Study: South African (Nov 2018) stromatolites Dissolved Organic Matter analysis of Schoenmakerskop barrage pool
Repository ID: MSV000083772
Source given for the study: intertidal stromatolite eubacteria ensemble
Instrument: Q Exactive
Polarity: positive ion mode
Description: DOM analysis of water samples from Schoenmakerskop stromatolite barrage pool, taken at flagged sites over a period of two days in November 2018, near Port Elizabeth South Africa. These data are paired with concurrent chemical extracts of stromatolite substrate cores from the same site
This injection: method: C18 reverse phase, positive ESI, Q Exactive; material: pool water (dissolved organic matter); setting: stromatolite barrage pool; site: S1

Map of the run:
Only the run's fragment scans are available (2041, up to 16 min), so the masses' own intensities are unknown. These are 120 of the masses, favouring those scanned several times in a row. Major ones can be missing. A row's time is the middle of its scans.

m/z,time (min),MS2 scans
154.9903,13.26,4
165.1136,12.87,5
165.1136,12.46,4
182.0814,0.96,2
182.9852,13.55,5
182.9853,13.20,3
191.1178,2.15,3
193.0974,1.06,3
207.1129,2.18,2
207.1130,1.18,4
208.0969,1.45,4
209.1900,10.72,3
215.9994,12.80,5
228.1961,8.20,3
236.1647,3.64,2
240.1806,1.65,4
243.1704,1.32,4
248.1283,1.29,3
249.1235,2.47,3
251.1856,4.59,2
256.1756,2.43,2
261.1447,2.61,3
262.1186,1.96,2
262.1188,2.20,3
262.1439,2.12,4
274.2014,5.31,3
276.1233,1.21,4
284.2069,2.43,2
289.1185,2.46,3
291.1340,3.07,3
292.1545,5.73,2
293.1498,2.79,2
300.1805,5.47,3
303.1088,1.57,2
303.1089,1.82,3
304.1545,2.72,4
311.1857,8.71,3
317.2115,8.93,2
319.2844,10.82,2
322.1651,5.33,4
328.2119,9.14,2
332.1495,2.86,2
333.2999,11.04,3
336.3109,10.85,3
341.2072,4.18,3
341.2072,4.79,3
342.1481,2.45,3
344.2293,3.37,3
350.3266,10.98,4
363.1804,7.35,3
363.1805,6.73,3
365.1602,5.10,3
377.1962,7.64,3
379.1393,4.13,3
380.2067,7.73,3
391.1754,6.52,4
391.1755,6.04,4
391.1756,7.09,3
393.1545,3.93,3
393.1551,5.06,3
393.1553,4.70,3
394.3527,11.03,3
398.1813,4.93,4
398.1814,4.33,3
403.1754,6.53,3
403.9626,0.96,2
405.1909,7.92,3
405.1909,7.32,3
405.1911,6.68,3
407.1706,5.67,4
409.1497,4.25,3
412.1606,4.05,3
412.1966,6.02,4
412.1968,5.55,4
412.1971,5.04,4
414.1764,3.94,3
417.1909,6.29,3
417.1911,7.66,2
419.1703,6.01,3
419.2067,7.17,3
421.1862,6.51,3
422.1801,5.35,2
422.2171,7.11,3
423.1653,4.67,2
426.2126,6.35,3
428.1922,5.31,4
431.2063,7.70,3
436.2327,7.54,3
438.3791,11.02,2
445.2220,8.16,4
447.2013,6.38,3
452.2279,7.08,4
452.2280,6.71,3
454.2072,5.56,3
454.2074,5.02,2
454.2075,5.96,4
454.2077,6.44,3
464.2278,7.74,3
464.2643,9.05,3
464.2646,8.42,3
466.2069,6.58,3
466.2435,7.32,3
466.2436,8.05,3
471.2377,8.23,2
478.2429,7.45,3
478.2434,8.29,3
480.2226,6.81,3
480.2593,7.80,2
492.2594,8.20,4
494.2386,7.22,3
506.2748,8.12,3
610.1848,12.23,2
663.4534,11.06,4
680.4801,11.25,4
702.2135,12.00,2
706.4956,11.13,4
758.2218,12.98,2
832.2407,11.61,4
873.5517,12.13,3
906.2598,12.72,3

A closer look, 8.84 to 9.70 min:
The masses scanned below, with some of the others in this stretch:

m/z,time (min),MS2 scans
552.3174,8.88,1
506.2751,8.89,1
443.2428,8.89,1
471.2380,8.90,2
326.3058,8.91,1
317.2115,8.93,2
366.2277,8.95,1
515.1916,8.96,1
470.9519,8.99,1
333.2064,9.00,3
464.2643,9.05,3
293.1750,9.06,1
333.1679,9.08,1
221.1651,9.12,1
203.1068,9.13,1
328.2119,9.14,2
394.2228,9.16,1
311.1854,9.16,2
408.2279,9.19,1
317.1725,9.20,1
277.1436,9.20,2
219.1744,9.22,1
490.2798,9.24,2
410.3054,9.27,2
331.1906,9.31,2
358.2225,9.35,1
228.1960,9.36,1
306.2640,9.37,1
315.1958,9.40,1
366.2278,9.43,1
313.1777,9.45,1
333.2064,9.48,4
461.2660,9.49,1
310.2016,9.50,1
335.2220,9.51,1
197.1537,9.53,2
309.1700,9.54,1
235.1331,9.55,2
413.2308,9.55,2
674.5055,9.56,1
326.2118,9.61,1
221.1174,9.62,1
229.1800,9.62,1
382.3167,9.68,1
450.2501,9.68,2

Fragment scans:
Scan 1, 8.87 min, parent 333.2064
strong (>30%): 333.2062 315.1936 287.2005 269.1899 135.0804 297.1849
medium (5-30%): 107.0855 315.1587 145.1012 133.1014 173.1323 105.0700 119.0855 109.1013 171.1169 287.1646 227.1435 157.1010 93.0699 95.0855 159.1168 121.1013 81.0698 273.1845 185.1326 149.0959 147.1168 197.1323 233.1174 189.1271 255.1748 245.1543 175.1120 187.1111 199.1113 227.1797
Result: Ion formula C20H29O4+; adduct and structure open. Estimated probability 1.00.
Assigned peaks: 81.0698 C6H9+; 93.0699 C7H9+; 95.0855 C7H11+; 105.0700 C8H9+; 107.0855 C8H11+; 109.1013 C8H13+; 119.0855 C9H11+; 121.1013 C9H13+; 133.1014 C10H13+; 135.0804 C9H11O+; 145.1012 C11H13+; 147.1168 C11H15+; 149.0959 C10H13O+; 157.1010 C12H13+; 159.1168 C12H15+; 171.1169 C13H15+; 173.1323 C13H17+; 175.1120 C12H15O+; 185.1326 C14H17+; 187.1111 C13H15O+; 189.1271 C13H17O+; 197.1323 C15H17+; 199.1113 C14H15O+; 227.1435 C16H19O+; 227.1797 C17H23+; 233.1174 C14H17O3+; 245.1543 C16H21O2+ loss of C4H8O2; 255.1748 C18H23O+ loss of C2H6O3; 269.1899 C19H25O+ loss of CH2O2 + H2O; 273.1845 C18H25O2+ loss of C2H4O2; 287.1646 C18H23O3+ loss of C2H6O; 287.2005 C19H27O2+ loss of CH2O2; 297.1849 C20H25O2+ loss of 2 H2O; 333.2062 C20H29O4+ (precursor)

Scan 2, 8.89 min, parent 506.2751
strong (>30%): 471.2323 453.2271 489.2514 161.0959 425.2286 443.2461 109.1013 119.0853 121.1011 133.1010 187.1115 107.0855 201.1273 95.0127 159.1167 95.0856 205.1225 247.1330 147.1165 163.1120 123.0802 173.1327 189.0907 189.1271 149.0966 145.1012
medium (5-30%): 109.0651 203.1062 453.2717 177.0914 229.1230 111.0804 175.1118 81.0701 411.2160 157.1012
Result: Ion formula probably C27H40NO8+. Estimated probability 0.59.
Assigned peaks: 81.0701 C6H9+; 95.0127 C5H3O2+; 95.0856 C7H11+; 107.0855 C8H11+; 109.0651 C7H9O+; 109.1013 C8H13+; 111.0804 C7H11O+; 119.0853 C9H11+; 121.1011 C9H13+; 123.0802 C8H11O+; 133.1010 C10H13+; 145.1012 C11H13+; 147.1165 C11H15+; 149.0966 C10H13O+; 157.1012 C12H13+; 159.1167 C12H15+; 161.0959 C11H13O+; 163.1120 C11H15O+; 173.1327 C13H17+; 175.1118 C12H15O+; 177.0914 C11H13O2+; 187.1115 C13H15O+; 189.0907 C12H13O2+; 189.1271 C13H17O+; 201.1273 C14H17O+; 203.1062 C13H15O2+; 205.1225 C13H17O2+; 229.1230 C15H17O2+; 247.1330 C15H19O3+; 411.2160 C25H31O5+; 453.2271 C27H33O6+ loss of 2 H2O + NH3; 453.2717 C24H39NO7+•

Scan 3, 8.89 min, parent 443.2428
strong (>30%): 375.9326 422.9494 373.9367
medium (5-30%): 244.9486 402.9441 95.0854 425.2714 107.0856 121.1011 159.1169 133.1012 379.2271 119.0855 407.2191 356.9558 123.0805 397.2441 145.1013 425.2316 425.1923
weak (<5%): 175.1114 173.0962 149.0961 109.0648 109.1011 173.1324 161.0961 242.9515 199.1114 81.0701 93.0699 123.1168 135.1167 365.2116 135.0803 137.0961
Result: Ion formula probably C26H35O6+. Some main peaks are unassigned, so the spectrum may be mixed.

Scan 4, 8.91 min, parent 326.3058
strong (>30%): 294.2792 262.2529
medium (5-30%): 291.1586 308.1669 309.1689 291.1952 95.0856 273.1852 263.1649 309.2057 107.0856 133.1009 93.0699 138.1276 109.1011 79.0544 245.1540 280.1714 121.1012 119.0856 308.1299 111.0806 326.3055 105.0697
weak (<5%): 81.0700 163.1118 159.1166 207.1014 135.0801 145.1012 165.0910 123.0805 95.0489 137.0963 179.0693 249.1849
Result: Ion formula C20H40NO2+; adduct and structure open. Estimated probability 0.95.
Assigned peaks: 79.0544 C6H7+; 81.0700 C6H9+; 93.0699 C7H9+; 95.0856 C7H11+; 105.0697 C8H9+; 107.0856 C8H11+; 109.1011 C8H13+; 111.0806 C7H11O+; 119.0856 C9H11+; 121.1012 C9H13+; 123.0805 C8H11O+; 133.1009 C10H13+; 135.0801 C9H11O+; 138.1276 C9H16N+; 145.1012 C11H13+; 159.1166 C12H15+; 163.1118 C11H15O+; 262.2529 C18H32N+; 294.2792 C19H36NO+ loss of CH4O; 326.3055 C20H40NO2+ (precursor)

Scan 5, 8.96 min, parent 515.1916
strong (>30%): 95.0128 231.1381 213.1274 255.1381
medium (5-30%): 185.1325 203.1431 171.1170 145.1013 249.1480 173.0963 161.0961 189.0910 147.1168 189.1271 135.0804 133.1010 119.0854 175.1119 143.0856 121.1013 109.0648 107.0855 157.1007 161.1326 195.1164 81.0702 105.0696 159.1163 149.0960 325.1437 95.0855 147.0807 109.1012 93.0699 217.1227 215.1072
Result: Ion formula C27H31O10+; adduct and structure open. Estimated probability 0.98. Likely class: Prenol lipids.
Assigned peaks: 81.0702 C6H9+; 93.0699 C7H9+; 95.0128 C5H3O2+; 95.0855 C7H11+; 105.0696 C8H9+; 107.0855 C8H11+; 109.0648 C7H9O+; 109.1012 C8H13+; 119.0854 C9H11+; 121.1013 C9H13+; 133.1010 C10H13+; 135.0804 C9H11O+; 143.0856 C11H11+; 145.1013 C11H13+; 147.0807 C10H11O+; 147.1168 C11H15+; 149.0960 C10H13O+; 157.1007 C12H13+; 159.1163 C12H15+; 161.0961 C11H13O+; 161.1326 C12H17+; 171.1170 C13H15+; 173.0963 C12H13O+; 175.1119 C12H15O+; 185.1325 C14H17+; 189.0910 C12H13O2+; 189.1271 C13H17O+; 195.1164 C15H15+; 203.1431 C14H19O+; 213.1274 C15H17O+; 215.1072 C14H15O2+; 217.1227 C14H17O2+; 231.1381 C15H19O2+; 249.1480 C15H21O3+; 255.1381 C17H19O2+; 325.1437 C20H21O4+

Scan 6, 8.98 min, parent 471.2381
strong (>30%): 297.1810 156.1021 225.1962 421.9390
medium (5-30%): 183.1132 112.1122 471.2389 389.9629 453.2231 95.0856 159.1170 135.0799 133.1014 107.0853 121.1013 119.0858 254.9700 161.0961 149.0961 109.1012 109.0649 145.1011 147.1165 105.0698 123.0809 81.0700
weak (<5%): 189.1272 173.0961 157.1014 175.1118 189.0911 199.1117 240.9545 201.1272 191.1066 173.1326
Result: Ion formula probably C27H35O7+. This scan alone may not settle the call. Some main peaks are unassigned, so the spectrum may be mixed.

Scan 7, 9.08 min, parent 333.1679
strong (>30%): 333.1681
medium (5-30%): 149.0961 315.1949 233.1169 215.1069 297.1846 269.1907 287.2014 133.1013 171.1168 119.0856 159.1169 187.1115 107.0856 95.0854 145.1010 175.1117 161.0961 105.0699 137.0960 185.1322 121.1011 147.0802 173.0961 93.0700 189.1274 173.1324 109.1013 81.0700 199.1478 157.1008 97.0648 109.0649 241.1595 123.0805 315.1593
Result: Ion formula C17H26NaO5+; adduct and structure open. Another ion of the same compound would help confirm this. Estimated probability 0.91.
Assigned peaks: 81.0700 C6H9+; 93.0700 C7H9+; 95.0854 C7H11+; 97.0648 C6H9O+; 105.0699 C8H9+; 107.0856 C8H11+; 109.0649 C7H9O+; 109.1013 C8H13+; 119.0856 C9H11+; 121.1011 C9H13+; 123.0805 C8H11O+; 133.1013 C10H13+; 137.0960 C9H13O+; 145.1010 C11H13+; 147.0802 C10H11O+; 149.0961 C10H13O+; 157.1008 C12H13+; 159.1169 C12H15+; 161.0961 C11H13O+; 171.1168 C13H15+; 173.0961 C12H13O+; 173.1324 C13H17+; 175.1117 C12H15O+; 185.1322 C14H17+; 187.1115 C13H15O+; 189.1274 C13H17O+; 199.1478 C15H19+; 215.1069 C14H15O2+; 233.1169 C14H17O3+; 241.1595 C17H21O+; 333.1681 C17H26NaO5+ (precursor)

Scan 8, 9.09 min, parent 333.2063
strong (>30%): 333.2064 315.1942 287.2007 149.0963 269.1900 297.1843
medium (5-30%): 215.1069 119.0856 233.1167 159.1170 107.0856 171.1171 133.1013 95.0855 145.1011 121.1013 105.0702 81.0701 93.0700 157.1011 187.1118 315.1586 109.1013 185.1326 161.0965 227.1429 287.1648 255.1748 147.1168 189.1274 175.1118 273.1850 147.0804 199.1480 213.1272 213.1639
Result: Ion formula C20H29O4+; adduct and structure open. Estimated probability 1.00.
Assigned peaks: 81.0701 C6H9+; 93.0700 C7H9+; 95.0855 C7H11+; 105.0702 C8H9+; 107.0856 C8H11+; 109.1013 C8H13+; 119.0856 C9H11+; 121.1013 C9H13+; 133.1013 C10H13+; 145.1011 C11H13+; 147.0804 C10H11O+; 147.1168 C11H15+; 149.0963 C10H13O+; 157.1011 C12H13+; 159.1170 C12H15+; 161.0965 C11H13O+; 171.1171 C13H15+; 175.1118 C12H15O+; 185.1326 C14H17+; 187.1118 C13H15O+; 189.1274 C13H17O+; 199.1480 C15H19+; 213.1272 C15H17O+; 213.1639 C16H21+; 215.1069 C14H15O2+; 227.1429 C16H19O+; 233.1167 C14H17O3+; 255.1748 C18H23O+ loss of C2H6O3; 269.1900 C19H25O+ loss of CH2O2 + H2O; 273.1850 C18H25O2+ loss of C2H4O2; 287.1648 C18H23O3+ loss of C2H6O; 287.2007 C19H27O2+ loss of CH2O2; 297.1843 C20H25O2+ loss of 2 H2O; 333.2064 C20H29O4+ (precursor)

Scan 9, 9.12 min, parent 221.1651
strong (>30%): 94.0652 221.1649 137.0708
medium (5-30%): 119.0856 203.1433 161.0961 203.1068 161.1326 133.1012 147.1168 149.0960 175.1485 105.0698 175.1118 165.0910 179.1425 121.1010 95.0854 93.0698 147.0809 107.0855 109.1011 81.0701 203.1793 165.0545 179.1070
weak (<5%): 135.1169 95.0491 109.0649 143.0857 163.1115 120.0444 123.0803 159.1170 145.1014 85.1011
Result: C13H21N2O+; most likely C13H20N2O as [M+H]+. No structure assigned. Estimated probability 0.99. Likely class: Benzene and substituted derivatives.
Assigned peaks: 81.0701 C6H9+; 93.0698 C7H9+; 94.0652 C6H8N+; 95.0491 C6H7O+; 95.0854 C7H11+; 105.0698 C8H9+; 107.0855 C8H11+; 109.0649 C7H9O+; 109.1011 C8H13+; 119.0856 C9H11+; 120.0444 C7H6NO+; 121.1010 C9H13+; 123.0803 C8H11O+ loss of C5H10N2; 133.1012 C10H13+ loss of C3H8N2O; 135.1169 C10H15+ loss of C3H6N2O; 137.0708 C7H9N2O+ loss of C6H12; 143.0857 C11H11+; 147.0809 C10H11O+ loss of C3H10N2; 147.1168 C11H15+ loss of C2H6N2O; 149.0960 C10H13O+ loss of C3H8N2; 159.1170 C12H15+ loss of CH6N2O; 161.0961 C11H13O+ loss of C2H8N2; 161.1326 C12H17+ loss of CH4N2O; 163.1115 C11H15O+ loss of C2H6N2; 175.1118 C12H15O+ loss of CH6N2; 179.1425 C12H19O+ loss of CH2N2; 221.1649 C13H21N2O+ (precursor)

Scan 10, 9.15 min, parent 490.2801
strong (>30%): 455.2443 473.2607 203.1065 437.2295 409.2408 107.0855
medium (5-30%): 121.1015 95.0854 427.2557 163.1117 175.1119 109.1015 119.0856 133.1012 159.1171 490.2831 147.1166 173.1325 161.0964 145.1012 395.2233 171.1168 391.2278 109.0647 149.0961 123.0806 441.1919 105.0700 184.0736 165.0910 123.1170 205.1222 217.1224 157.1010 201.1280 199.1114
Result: Ion formula probably C27H40NO7+. Estimated probability 0.82.
Assigned peaks: 95.0854 C7H11+; 105.0700 C8H9+; 107.0855 C8H11+; 109.0647 C7H9O+; 109.1015 C8H13+; 119.0856 C9H11+; 121.1015 C9H13+; 123.0806 C8H11O+; 123.1170 C9H15+; 133.1012 C10H13+; 145.1012 C11H13+; 147.1166 C11H15+; 149.0961 C10H13O+; 157.1010 C12H13+; 159.1171 C12H15+; 161.0964 C11H13O+; 163.1117 C11H15O+; 165.0910 C10H13O2+; 171.1168 C13H15+; 173.1325 C13H17+; 175.1119 C12H15O+; 199.1114 C14H15O+; 201.1280 C14H17O+; 203.1065 C13H15O2+; 205.1222 C13H17O2+; 217.1224 C14H17O2+; 391.2278 C26H31O3+; 427.2557 C22H37NO7+•; 490.2831 C27H40NO7+ (precursor)

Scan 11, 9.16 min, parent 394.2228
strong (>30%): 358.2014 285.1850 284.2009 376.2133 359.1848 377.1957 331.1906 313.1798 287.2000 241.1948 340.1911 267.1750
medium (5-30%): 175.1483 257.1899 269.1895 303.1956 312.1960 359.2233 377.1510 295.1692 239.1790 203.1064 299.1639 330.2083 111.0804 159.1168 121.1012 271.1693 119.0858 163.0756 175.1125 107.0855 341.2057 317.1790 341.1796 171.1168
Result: Ion formula C21H32NO6+; adduct and structure open. Estimated probability 0.96.
Assigned peaks: 107.0855 C8H11+; 111.0804 C7H11O+; 119.0858 C9H11+; 121.1012 C9H13+; 159.1168 C12H15+; 163.0756 C10H11O2+; 171.1168 C13H15+; 175.1125 C12H15O+; 175.1483 C13H19+; 203.1064 C13H15O2+; 239.1790 C18H23+; 241.1948 C18H25+; 257.1899 C18H25O+; 267.1750 C19H23O+; 269.1895 C19H25O+; 271.1693 C18H23O2+; 284.2009 C19H26NO+; 285.1850 C19H25O2+; 287.2000 C19H27O2+; 295.1692 C20H23O2+; 299.1639 C19H23O3+; 303.1956 C19H27O3+ loss of C2H5NO3; 312.1960 C20H26NO2+; 313.1798 C20H25O3+; 331.1906 C20H27O4+ loss of CH5NO2; 340.1911 C21H26NO3+ loss of 3 H2O; 358.2014 C21H28NO4+ loss of 2 H2O; 359.1848 C21H27O5+ loss of H2O + NH3; 377.1957 C21H29O6+ loss of NH3

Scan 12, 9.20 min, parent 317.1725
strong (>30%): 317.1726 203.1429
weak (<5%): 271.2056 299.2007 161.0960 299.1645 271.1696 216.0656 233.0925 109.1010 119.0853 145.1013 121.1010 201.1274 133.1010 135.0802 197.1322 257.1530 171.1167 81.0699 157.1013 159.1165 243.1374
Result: Ion formula C17H26NaO4+; adduct and structure open. Another ion of the same compound would help confirm this. Estimated probability 0.97.
Assigned peaks: 161.0960 C11H13O+; 203.1429 C14H19O+; 317.1726 C17H26NaO4+ (precursor)

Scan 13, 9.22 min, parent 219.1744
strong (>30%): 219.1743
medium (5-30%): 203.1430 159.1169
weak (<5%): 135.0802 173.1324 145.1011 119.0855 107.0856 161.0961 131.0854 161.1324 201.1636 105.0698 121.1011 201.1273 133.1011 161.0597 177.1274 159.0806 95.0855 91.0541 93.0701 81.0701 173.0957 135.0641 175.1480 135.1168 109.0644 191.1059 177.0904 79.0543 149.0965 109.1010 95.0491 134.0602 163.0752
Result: Ion formula C15H23O+; adduct and structure open. Estimated probability 1.00.
Assigned peaks: 79.0543 C6H7+; 81.0701 C6H9+; 91.0541 C7H7+; 93.0701 C7H9+; 95.0491 C6H7O+; 95.0855 C7H11+; 105.0698 C8H9+; 107.0856 C8H11+; 109.0644 C7H9O+; 109.1010 C8H13+; 119.0855 C9H11+; 121.1011 C9H13+ loss of C6H10O; 131.0854 C10H11+ loss of C5H12O; 133.1011 C10H13+ loss of C5H10O; 135.0802 C9H11O+ loss of C6H12; 135.1168 C10H15+ loss of C5H8O; 145.1011 C11H13+ loss of C4H10O; 149.0965 C10H13O+ loss of C5H10; 159.1169 C12H15+ loss of C3H8O; 161.0961 C11H13O+ loss of C4H10; 161.1324 C12H17+ loss of C3H6O; 173.1324 C13H17+ loss of C2H6O; 175.1480 C13H19+ loss of C2H4O; 177.1274 C12H17O+ loss of C3H6; 201.1636 C15H21+ loss of H2O; 203.1430 C14H19O+ loss of CH4; 219.1743 C15H23O+ (precursor)

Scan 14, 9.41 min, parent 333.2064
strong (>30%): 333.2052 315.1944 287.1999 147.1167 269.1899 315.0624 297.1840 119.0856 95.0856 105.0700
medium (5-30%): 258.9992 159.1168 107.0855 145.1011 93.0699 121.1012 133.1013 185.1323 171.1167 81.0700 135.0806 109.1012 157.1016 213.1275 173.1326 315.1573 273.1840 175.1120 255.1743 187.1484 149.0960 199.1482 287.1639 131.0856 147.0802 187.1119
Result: C20H29O4+; most likely C20H28O4 as [M+H]+. No structure assigned. Estimated probability 0.79.
Assigned peaks: 81.0700 C6H9+; 93.0699 C7H9+; 95.0856 C7H11+; 105.0700 C8H9+; 107.0855 C8H11+; 109.1012 C8H13+; 119.0856 C9H11+; 121.1012 C9H13+; 131.0856 C10H11+; 133.1013 C10H13+; 135.0806 C9H11O+; 145.1011 C11H13+; 147.0802 C10H11O+; 147.1167 C11H15+; 149.0960 C10H13O+; 157.1016 C12H13+; 159.1168 C12H15+; 171.1167 C13H15+; 173.1326 C13H17+; 175.1120 C12H15O+; 185.1323 C14H17+; 187.1119 C13H15O+; 187.1484 C14H19+; 199.1482 C15H19+; 213.1275 C15H17O+; 255.1743 C18H23O+ loss of C2H6O3; 269.1899 C19H25O+ loss of CH2O2 + H2O; 273.1840 C18H25O2+ loss of C2H4O2; 287.1639 C18H23O3+ loss of C2H6O; 287.1999 C19H27O2+ loss of CH2O2; 297.1840 C20H25O2+ loss of 2 H2O; 333.2052 C20H29O4+ (precursor)

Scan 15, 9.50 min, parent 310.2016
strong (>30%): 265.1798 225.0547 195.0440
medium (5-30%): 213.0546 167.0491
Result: Ion formula probably C17H28NO4+. Estimated probability 0.79.
Assigned peaks: 167.0491 C12H7O+; 265.1798 C16H25O3+ loss of CH3NO

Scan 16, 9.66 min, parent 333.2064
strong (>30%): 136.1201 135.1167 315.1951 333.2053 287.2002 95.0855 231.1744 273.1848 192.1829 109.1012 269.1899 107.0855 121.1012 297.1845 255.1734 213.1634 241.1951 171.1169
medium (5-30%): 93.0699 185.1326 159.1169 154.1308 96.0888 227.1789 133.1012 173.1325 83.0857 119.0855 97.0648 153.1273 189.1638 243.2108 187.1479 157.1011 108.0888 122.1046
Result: C20H29O4+; most likely C20H28O4 as [M+H]+. No structure assigned. Estimated probability 0.77.
Assigned peaks: 83.0857 C6H11+; 93.0699 C7H9+; 95.0855 C7H11+; 97.0648 C6H9O+; 107.0855 C8H11+; 109.1012 C8H13+; 119.0855 C9H11+; 121.1012 C9H13+; 133.1012 C10H13+; 135.1167 C10H15+; 153.1273 C10H17O+; 157.1011 C12H13+; 159.1169 C12H15+; 171.1169 C13H15+; 173.1325 C13H17+; 185.1326 C14H17+; 187.1479 C14H19+; 189.1638 C14H21+; 213.1634 C16H21+; 227.1789 C17H23+; 231.1744 C16H23O+; 241.1951 C18H25+ loss of C2H4O4; 243.2108 C18H27+ loss of C2H2O4; 255.1734 C18H23O+ loss of C2H6O3; 269.1899 C19H25O+ loss of CH2O2 + H2O; 273.1848 C18H25O2+ loss of C2H4O2; 287.2002 C19H27O2+ loss of CH2O2; 297.1845 C20H25O2+ loss of 2 H2O; 315.1951 C20H27O3+ loss of H2O; 333.2053 C20H29O4+ (precursor)

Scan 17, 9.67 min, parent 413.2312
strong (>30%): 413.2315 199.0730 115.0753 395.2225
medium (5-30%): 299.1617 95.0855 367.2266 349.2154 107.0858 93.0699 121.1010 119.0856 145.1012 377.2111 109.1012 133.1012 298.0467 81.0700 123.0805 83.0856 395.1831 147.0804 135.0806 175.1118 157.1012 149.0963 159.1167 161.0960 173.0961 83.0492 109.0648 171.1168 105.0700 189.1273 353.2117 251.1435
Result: C18H38O8P+; most likely C18H37O8P as [M+H]+. No structure assigned. This scan alone may not settle the call. Estimated probability 0.76.
Assigned peaks: 81.0700 C6H9+; 83.0492 C5H7O+; 83.0856 C6H11+; 93.0699 C7H9+; 95.0855 C7H11+; 105.0700 C8H9+; 107.0858 C8H11+; 109.0648 C7H9O+; 109.1012 C8H13+; 115.0753 C6H11O2+; 119.0856 C9H11+; 121.1010 C9H13+; 123.0805 C8H11O+; 133.1012 C10H13+; 135.0806 C9H11O+; 145.1012 C11H13+; 147.0804 C10H11O+; 149.0963 C10H13O+; 157.1012 C12H13+; 159.1167 C12H15+; 161.0960 C11H13O+; 171.1168 C13H15+; 173.0961 C12H13O+; 175.1118 C12H15O+; 189.1273 C13H17O+; 199.0730 C6H16O5P+; 299.1617 C12H28O6P+; 413.2315 C18H38O8P+ (precursor)

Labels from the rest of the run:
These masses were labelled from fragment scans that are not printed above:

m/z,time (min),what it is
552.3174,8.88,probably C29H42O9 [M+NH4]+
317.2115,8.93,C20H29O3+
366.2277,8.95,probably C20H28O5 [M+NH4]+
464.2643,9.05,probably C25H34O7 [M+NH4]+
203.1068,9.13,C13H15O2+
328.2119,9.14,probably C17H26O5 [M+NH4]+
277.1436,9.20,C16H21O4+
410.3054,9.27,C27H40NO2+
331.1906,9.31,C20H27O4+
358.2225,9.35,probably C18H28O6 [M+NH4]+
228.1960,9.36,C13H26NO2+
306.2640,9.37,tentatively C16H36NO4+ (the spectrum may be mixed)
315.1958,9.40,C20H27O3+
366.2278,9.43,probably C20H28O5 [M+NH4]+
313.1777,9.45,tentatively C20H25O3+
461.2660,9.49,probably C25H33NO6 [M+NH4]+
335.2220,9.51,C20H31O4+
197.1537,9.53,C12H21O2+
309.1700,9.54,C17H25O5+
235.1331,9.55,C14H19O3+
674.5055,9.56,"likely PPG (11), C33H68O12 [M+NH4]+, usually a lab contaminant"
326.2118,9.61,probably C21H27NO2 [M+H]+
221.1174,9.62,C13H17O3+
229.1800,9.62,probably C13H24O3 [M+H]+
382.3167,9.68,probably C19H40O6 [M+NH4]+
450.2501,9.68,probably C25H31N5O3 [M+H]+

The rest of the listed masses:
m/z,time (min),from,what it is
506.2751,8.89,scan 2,tentatively C27H40NO8+
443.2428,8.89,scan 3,tentatively C26H35O6+ (the spectrum may be mixed)
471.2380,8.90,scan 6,tentatively C27H35O7+ (the spectrum may be mixed)
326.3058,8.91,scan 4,C20H40NO2+
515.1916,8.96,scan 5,C27H31O10+
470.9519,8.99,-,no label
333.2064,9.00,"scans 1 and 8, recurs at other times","C20H29O4+ (perhaps background, or a peak's tail)"
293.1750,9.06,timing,probably [M+H-H2O]+ of the molecule that gives 328.2119 (C17H26O5)
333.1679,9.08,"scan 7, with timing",probably [M+Na]+ of the molecule that gives 328.2119 (C17H26O5)
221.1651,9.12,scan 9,probably C13H20N2O [M+H]+
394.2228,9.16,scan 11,C21H32NO6+
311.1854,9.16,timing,probably [M+H]+ of the molecule that gives 328.2119 (C17H26O5)
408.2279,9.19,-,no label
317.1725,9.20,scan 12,probably C17H26NaO4+
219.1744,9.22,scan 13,C15H23O+
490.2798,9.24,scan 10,tentatively C27H40NO7+
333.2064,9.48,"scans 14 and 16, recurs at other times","probably C20H28O4 [M+H]+ (perhaps background, or a peak's tail)"
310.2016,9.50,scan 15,tentatively C17H28NO4+
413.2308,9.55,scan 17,probably C18H37O8P [M+H]+

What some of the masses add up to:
- At 9.14 min, 4 masses probably come from one molecule, C17H26O5: 328.2119 [M+NH4]+, 311.1854 [M+H]+, 333.1679 [M+Na]+ and 293.1750 [M+H-H2O]+.